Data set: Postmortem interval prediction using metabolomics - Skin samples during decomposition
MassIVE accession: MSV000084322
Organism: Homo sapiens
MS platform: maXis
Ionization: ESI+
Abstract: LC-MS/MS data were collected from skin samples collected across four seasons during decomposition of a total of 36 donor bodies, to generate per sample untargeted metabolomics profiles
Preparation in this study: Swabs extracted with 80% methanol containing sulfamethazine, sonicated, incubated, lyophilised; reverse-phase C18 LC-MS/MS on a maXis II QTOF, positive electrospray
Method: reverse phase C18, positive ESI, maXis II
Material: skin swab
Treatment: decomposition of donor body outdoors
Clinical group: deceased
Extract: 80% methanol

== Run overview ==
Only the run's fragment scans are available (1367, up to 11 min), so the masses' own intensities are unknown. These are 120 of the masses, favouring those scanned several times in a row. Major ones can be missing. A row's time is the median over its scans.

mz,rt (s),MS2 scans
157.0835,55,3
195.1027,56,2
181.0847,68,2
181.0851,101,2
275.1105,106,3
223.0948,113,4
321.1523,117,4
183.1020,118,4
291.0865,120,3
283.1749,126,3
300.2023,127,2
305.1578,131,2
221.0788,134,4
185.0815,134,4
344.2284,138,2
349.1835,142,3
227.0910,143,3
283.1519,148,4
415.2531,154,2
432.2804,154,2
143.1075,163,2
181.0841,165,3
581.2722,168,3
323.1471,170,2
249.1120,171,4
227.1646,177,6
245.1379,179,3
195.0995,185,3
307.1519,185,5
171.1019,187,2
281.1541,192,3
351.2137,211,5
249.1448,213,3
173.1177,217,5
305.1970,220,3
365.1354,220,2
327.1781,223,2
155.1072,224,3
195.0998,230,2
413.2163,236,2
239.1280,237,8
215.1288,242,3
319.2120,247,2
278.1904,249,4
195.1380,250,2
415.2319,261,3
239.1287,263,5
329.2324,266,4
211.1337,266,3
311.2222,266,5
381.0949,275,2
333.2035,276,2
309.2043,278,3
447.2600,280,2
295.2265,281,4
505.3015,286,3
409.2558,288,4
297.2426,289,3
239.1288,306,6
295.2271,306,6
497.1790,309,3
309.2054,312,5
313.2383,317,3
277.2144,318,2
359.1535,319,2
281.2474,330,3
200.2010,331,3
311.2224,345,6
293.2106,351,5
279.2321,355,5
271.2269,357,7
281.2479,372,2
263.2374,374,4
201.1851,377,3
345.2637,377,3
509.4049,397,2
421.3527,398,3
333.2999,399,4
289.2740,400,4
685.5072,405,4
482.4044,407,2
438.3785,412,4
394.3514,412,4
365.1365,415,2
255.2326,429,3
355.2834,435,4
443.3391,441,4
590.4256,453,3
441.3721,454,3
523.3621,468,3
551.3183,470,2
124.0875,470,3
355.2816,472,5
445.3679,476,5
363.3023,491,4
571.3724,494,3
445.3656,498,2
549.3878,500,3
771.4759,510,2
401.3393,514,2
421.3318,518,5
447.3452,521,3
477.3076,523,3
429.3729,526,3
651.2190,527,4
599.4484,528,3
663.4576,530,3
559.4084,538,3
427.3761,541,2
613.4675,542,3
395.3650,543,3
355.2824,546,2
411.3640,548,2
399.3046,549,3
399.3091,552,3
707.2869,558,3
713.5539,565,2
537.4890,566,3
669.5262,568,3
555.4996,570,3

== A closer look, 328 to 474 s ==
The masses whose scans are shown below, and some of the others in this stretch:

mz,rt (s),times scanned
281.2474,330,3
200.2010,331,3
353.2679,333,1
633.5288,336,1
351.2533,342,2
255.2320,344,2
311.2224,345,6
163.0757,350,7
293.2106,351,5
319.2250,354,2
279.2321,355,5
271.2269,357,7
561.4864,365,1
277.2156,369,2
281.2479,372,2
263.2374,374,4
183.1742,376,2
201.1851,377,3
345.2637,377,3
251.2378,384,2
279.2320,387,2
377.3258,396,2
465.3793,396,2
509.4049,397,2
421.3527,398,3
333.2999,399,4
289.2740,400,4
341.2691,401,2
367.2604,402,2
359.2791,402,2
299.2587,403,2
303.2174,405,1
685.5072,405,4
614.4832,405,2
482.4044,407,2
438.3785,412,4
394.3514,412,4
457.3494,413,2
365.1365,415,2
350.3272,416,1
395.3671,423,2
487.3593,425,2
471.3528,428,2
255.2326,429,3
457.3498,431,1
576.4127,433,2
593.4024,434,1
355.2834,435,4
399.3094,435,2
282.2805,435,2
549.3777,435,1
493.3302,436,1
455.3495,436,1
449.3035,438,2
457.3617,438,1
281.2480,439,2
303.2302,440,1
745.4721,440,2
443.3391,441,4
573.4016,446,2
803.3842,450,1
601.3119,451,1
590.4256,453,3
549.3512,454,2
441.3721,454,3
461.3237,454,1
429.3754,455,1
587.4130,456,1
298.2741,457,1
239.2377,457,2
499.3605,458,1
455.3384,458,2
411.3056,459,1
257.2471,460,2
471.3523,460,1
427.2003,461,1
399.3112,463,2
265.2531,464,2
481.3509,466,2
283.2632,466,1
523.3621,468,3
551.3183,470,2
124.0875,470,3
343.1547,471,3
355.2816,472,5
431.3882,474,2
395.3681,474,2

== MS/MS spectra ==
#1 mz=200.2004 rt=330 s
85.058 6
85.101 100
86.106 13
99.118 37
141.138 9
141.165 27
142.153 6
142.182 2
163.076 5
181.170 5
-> Ion formula C12H26NO+; adduct and structure open.
Annotated peaks: 141.165 C10H21+ (C2H5NO lost); 99.118 C7H15+; 85.101 C6H13+

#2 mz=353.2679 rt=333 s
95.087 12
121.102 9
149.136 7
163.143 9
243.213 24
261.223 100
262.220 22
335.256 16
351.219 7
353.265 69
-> Likely formula C21H36O4 ([M+H]+, ion C21H37O4+).
Annotated peaks: 353.265 C21H37O4+ precursor; 335.256 C21H35O3+ (H2O lost); 261.223 C18H29O+ (C3H8O3 lost); 243.213 C18H27+; 121.102 C9H13+

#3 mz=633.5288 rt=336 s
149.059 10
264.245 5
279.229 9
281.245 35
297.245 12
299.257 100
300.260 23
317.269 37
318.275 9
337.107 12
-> Ion formula C36H73O8+; adduct and structure open. Likely class: Fatty Acyls.
Annotated peaks: 317.269 C18H37O4+; 299.257 C18H35O3+; 297.245 C18H33O3+; 281.245 C18H33O2+; 279.229 C18H31O2+; 149.059 C9H9O2+

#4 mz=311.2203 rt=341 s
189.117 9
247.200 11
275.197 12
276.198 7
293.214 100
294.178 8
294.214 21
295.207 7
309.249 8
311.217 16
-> Ion formula C18H31O4+; adduct and structure open.
Annotated peaks: 293.214 C18H29O3+ (H2O lost)

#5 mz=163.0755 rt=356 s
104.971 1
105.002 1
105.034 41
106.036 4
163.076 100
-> Ion formula C10H11O2+; adduct and structure open.
Annotated peaks: 163.076 C10H11O2+ precursor; 105.034 C7H5O+ (C3H6O lost)
Chance of each structure: 38% Allyl benzoate, C=CCOC(=O)c1ccccc1 as [M+H]+; 11% Benzoylacetone, CC(=O)CC(=O)c1ccccc1 as [M+H]+; 6% 3-hydroxypropyl benzoate, O=C(OCCCO)c1ccccc1 as [M+H-H2O]+; 45% none of these

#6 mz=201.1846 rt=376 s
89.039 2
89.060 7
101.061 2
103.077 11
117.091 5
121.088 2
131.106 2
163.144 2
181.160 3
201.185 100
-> Ion formula C12H25O2+; adduct and structure open.
Annotated peaks: 201.185 C12H25O2+ precursor; 131.106 C7H15O2+ (C5H10 lost); 117.091 C6H13O2+ (C6H12 lost); 103.077 C5H11O2+ (C7H14 lost); 101.061 C5H9O2+
Chance of each structure for C12H24O2 [M+H]+: 17% Dodecanoic acid, CCCCCCCCCCCC(=O)O; 13% Decyl acetate, CCCCCCCCCCOC(C)=O; 11% Ethyl decanoate, CCCCCCCCCC(=O)OCC; 59% none of these

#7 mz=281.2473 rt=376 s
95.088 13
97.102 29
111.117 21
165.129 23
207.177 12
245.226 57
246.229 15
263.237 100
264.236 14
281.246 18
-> Ion formula C18H33O2+; adduct and structure open.
Annotated peaks: 281.246 C18H33O2+ precursor; 263.237 C18H31O+ (H2O lost); 245.226 C18H29+ (2 H2O lost); 165.129 C11H17O+; 111.117 C8H15+; 97.102 C7H13+

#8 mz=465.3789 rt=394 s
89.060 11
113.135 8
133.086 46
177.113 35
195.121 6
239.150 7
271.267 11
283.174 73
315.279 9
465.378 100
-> Likely formula C25H52O7 ([M+H]+, ion C25H53O7+).
Annotated peaks: 465.378 C25H53O7+ precursor; 283.174 C12H27O7+; 239.150 C10H23O6+
Chance of each structure for C25H52O7 [M+H]+: 34% CCCCCCCCCCCCCOCCOCCOCCOCCOCCOCCO; 13% CC(C)CCCCCCCCCCOCCOCCOCCOCCOCCOCCO; 53% none of these

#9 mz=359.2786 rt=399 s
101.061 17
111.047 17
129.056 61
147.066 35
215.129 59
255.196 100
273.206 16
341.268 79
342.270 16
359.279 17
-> Likely formula C20H38O5 ([M+H]+, ion C20H39O5+).
Annotated peaks: 359.279 C20H39O5+ precursor; 341.268 C20H37O4+ (H2O lost); 273.206 C15H29O4+ (C5H10O lost); 255.196 C15H27O3+; 215.129 C11H19O4+; 147.066 C6H11O4+; 129.056 C6H9O3+; 101.061 C5H9O2+

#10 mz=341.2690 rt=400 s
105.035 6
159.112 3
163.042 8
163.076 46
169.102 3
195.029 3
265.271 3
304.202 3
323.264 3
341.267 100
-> Ion formula C20H37O4+; adduct and structure open. Another ion of the same compound would help confirm this.
Annotated peaks: 341.267 C20H37O4+ precursor; 169.102 C13H13+; 163.076 C10H11O2+; 105.035 C7H5O+

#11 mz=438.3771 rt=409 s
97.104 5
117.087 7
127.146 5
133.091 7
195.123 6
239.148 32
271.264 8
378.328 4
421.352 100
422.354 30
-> Likely formula C23H48O6 ([M+NH4]+, ion C23H52NO6+). Likely class: Organooxygen compounds.
Annotated peaks: 421.352 C23H49O6+ (NH3 lost); 239.148 C10H23O6+; 195.123 C8H19O5+; 127.146 C9H19+
Chance of each structure for C23H48O6 [M+NH4]+: 37% 2-[2-[2-[2-(2-tridecoxyethoxy)ethoxy]ethoxy]ethoxy]ethanol, CCCCCCCCCCCCCOCCOCCOCCOCCOCCO; 3% CCCCCCCCCCC(C)COCCOCCOCCOCCOCCO (in silico); 60% none of these

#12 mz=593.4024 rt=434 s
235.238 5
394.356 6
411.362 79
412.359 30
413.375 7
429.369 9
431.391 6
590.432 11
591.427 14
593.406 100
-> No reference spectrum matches. Formula candidates: C32H58NaO8+, score 0.09.

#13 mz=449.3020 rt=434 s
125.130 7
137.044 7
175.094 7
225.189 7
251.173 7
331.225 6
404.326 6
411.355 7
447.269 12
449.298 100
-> Ion formula probably C28H42NaO3+. Another ion of the same compound would help confirm this.

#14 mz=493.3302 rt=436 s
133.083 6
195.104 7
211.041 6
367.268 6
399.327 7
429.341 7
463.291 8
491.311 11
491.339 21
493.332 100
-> Ion formula probably C30H46NaO4+. Another ion of the same compound would help confirm this.

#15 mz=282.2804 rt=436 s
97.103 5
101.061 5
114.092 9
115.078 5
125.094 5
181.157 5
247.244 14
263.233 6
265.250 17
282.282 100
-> Ion formula probably C18H36NO+.

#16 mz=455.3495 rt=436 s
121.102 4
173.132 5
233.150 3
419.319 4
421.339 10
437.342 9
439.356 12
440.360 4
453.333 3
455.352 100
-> Ion formula probably C30H47O3+.

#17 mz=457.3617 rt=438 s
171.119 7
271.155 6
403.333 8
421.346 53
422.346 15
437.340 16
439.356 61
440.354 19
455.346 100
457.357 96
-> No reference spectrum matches. Formula candidates: C25H49N2O5+, score 0.40. Precursor loses H2O to 439.356.

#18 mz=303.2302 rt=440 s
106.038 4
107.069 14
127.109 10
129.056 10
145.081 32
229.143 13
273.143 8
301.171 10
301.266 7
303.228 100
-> Ion formula C18H32NaO2+; adduct and structure open. Another ion of the same compound would help confirm this.

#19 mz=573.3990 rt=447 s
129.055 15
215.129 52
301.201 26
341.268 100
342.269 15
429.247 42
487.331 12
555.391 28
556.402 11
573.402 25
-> Likely formula C31H56O9 ([M+H]+, ion C31H57O9+).
Annotated peaks: 573.402 C31H57O9+ precursor; 555.391 C31H55O8+ (H2O lost); 487.331 C26H47O8+ (C5H10O lost); 429.247 C22H37O8+; 341.268 C20H37O4+; 301.201 C16H29O5+; 215.129 C11H19O4+; 129.055 C6H9O3+

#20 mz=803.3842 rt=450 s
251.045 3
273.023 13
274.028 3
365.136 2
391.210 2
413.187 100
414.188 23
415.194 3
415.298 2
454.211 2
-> Ion formula probably C44H62NaO8P2+.

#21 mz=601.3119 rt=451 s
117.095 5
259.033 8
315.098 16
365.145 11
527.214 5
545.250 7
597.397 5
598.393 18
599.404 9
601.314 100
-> Ion formula probably C28H51NaO10P+. A better scan would help confirm this.

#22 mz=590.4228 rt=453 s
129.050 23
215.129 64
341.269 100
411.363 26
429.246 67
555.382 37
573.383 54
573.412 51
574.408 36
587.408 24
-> Ion formula probably C31H60NO9+. A better scan would help confirm this.

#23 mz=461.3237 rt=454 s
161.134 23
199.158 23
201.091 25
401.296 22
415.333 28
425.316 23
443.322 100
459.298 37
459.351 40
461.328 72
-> Ion formula probably C28H45O5+. A better scan would help confirm this. Some main peaks are unassigned, so the spectrum may be mixed.

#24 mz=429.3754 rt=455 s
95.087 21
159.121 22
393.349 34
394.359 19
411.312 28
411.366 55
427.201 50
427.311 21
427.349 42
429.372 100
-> Ion formula probably C29H49O2+. A better scan would help confirm this. Some main peaks are unassigned, so the spectrum may be mixed.

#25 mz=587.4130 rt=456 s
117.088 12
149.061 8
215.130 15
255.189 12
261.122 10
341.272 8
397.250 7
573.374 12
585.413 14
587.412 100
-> Ion formula C30H60NaO9+; adduct and structure open. Another ion of the same compound would help confirm this.

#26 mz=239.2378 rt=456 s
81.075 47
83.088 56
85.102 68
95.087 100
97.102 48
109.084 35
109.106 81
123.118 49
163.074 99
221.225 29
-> Ion formula C16H31O+; adduct and structure open. A better scan would help confirm this. Some main peaks are unassigned, so the spectrum may be mixed.

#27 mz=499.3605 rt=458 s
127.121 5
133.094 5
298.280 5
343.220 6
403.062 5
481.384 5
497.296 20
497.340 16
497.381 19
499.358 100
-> Ion formula C26H52NaO7+; adduct and structure open. Another ion of the same compound would help confirm this.

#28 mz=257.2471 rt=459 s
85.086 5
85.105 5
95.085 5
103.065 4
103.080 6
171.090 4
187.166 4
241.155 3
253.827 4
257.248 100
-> Ion formula probably C16H33O2+.

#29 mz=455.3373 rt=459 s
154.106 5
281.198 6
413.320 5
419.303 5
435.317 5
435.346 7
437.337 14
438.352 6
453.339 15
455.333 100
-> Ion formula probably C24H48NaO6+. Another ion of the same compound would help confirm this.

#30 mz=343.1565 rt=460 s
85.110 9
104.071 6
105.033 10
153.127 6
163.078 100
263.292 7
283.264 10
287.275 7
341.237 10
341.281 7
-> Ion formula C20H23O5+; adduct and structure open. A better scan would help confirm this. Some main peaks are unassigned, so the spectrum may be mixed.

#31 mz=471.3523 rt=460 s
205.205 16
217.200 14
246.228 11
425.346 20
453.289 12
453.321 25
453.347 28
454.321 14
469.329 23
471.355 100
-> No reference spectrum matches. No formula scored well. Precursor loses CH2O2 to 425.346.

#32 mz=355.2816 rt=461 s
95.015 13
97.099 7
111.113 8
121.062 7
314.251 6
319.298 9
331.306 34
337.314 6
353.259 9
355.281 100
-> Ion formula probably C21H39O4+. A better scan would help confirm this.

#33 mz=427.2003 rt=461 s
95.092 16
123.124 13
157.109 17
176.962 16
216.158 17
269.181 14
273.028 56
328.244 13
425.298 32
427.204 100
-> Ion formula probably C23H33NaO4P+. Another ion of the same compound would help confirm this.

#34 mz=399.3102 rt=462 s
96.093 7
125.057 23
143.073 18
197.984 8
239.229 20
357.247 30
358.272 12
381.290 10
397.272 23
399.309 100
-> Ion formula C23H43O5+; adduct and structure open. A better scan would help confirm this.

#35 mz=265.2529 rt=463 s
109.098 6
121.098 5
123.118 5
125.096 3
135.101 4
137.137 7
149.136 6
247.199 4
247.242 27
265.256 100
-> Ion formula C18H33O+; adduct and structure open.

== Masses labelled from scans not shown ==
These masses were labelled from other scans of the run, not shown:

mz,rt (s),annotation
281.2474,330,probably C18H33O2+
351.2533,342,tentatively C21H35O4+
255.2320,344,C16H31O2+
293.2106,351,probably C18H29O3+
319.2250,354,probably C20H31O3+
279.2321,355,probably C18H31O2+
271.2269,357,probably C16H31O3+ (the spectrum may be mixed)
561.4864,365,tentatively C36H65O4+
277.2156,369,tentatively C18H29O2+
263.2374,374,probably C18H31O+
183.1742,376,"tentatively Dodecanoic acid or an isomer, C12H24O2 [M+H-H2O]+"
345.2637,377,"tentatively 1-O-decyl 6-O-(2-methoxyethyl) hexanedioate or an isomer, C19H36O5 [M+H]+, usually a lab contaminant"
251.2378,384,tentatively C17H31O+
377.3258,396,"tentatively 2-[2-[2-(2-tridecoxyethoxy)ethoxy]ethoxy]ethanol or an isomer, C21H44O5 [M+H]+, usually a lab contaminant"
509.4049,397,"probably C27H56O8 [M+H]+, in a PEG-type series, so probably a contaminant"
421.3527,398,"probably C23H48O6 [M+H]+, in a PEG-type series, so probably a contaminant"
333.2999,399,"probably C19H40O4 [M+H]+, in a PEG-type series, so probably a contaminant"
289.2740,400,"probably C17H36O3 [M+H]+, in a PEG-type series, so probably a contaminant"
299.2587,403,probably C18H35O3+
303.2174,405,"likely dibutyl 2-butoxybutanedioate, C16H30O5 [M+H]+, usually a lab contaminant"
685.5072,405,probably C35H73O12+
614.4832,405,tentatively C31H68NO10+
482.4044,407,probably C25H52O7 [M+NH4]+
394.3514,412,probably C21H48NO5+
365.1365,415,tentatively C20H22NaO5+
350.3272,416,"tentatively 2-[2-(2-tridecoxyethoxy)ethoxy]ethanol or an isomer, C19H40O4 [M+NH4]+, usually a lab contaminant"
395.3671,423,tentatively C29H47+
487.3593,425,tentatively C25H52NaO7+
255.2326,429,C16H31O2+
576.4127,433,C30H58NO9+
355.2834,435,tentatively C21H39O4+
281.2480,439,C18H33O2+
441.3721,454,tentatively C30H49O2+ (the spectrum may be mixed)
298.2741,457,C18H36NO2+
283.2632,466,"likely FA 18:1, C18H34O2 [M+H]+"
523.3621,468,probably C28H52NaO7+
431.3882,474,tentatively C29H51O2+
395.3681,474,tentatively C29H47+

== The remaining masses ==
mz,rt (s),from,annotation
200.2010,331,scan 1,C12H26NO+
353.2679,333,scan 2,probably C21H36O4 [M+H]+
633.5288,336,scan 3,C36H73O8+
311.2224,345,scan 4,C18H31O4+
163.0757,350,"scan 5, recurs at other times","C10H11O2+ (perhaps background, or a peak's tail)"
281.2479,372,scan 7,C18H33O2+
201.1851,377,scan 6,C12H25O2+
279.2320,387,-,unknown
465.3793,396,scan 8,"probably C25H52O7 [M+H]+, in a PEG-type series, so probably a contaminant"
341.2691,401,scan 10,probably C20H37O4+
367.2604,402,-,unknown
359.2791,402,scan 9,probably C20H38O5 [M+H]+
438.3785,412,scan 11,probably C23H48O6 [M+NH4]+
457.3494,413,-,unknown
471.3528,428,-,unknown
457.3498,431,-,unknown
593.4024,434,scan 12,unknown
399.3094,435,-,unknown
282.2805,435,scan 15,tentatively C18H36NO+
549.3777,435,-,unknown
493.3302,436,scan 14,tentatively C30H46NaO4+
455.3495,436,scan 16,tentatively C30H47O3+
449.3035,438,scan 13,tentatively C28H42NaO3+
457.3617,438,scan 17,unknown
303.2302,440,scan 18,probably C18H32NaO2+
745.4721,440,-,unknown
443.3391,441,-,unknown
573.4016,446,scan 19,probably C31H56O9 [M+H]+
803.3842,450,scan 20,tentatively C44H62NaO8P2+
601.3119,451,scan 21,tentatively C28H51NaO10P+
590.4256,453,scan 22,tentatively C31H60NO9+
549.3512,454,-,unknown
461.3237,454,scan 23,tentatively C28H45O5+ (the spectrum may be mixed)
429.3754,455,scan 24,tentatively C29H49O2+ (the spectrum may be mixed)
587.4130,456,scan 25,probably C30H60NaO9+
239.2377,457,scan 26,probably C16H31O+ (the spectrum may be mixed)
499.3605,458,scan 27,probably C26H52NaO7+
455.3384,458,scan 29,tentatively C24H48NaO6+
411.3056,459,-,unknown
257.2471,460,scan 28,tentatively C16H33O2+
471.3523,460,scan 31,unknown
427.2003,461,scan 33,tentatively C23H33NaO4P+
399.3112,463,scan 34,probably C23H43O5+
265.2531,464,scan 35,probably C18H33O+
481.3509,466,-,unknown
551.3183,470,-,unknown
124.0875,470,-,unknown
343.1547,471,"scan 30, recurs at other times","probably C20H23O5+ (the spectrum may be mixed) (perhaps background, or a peak's tail)"
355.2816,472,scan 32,tentatively C21H39O4+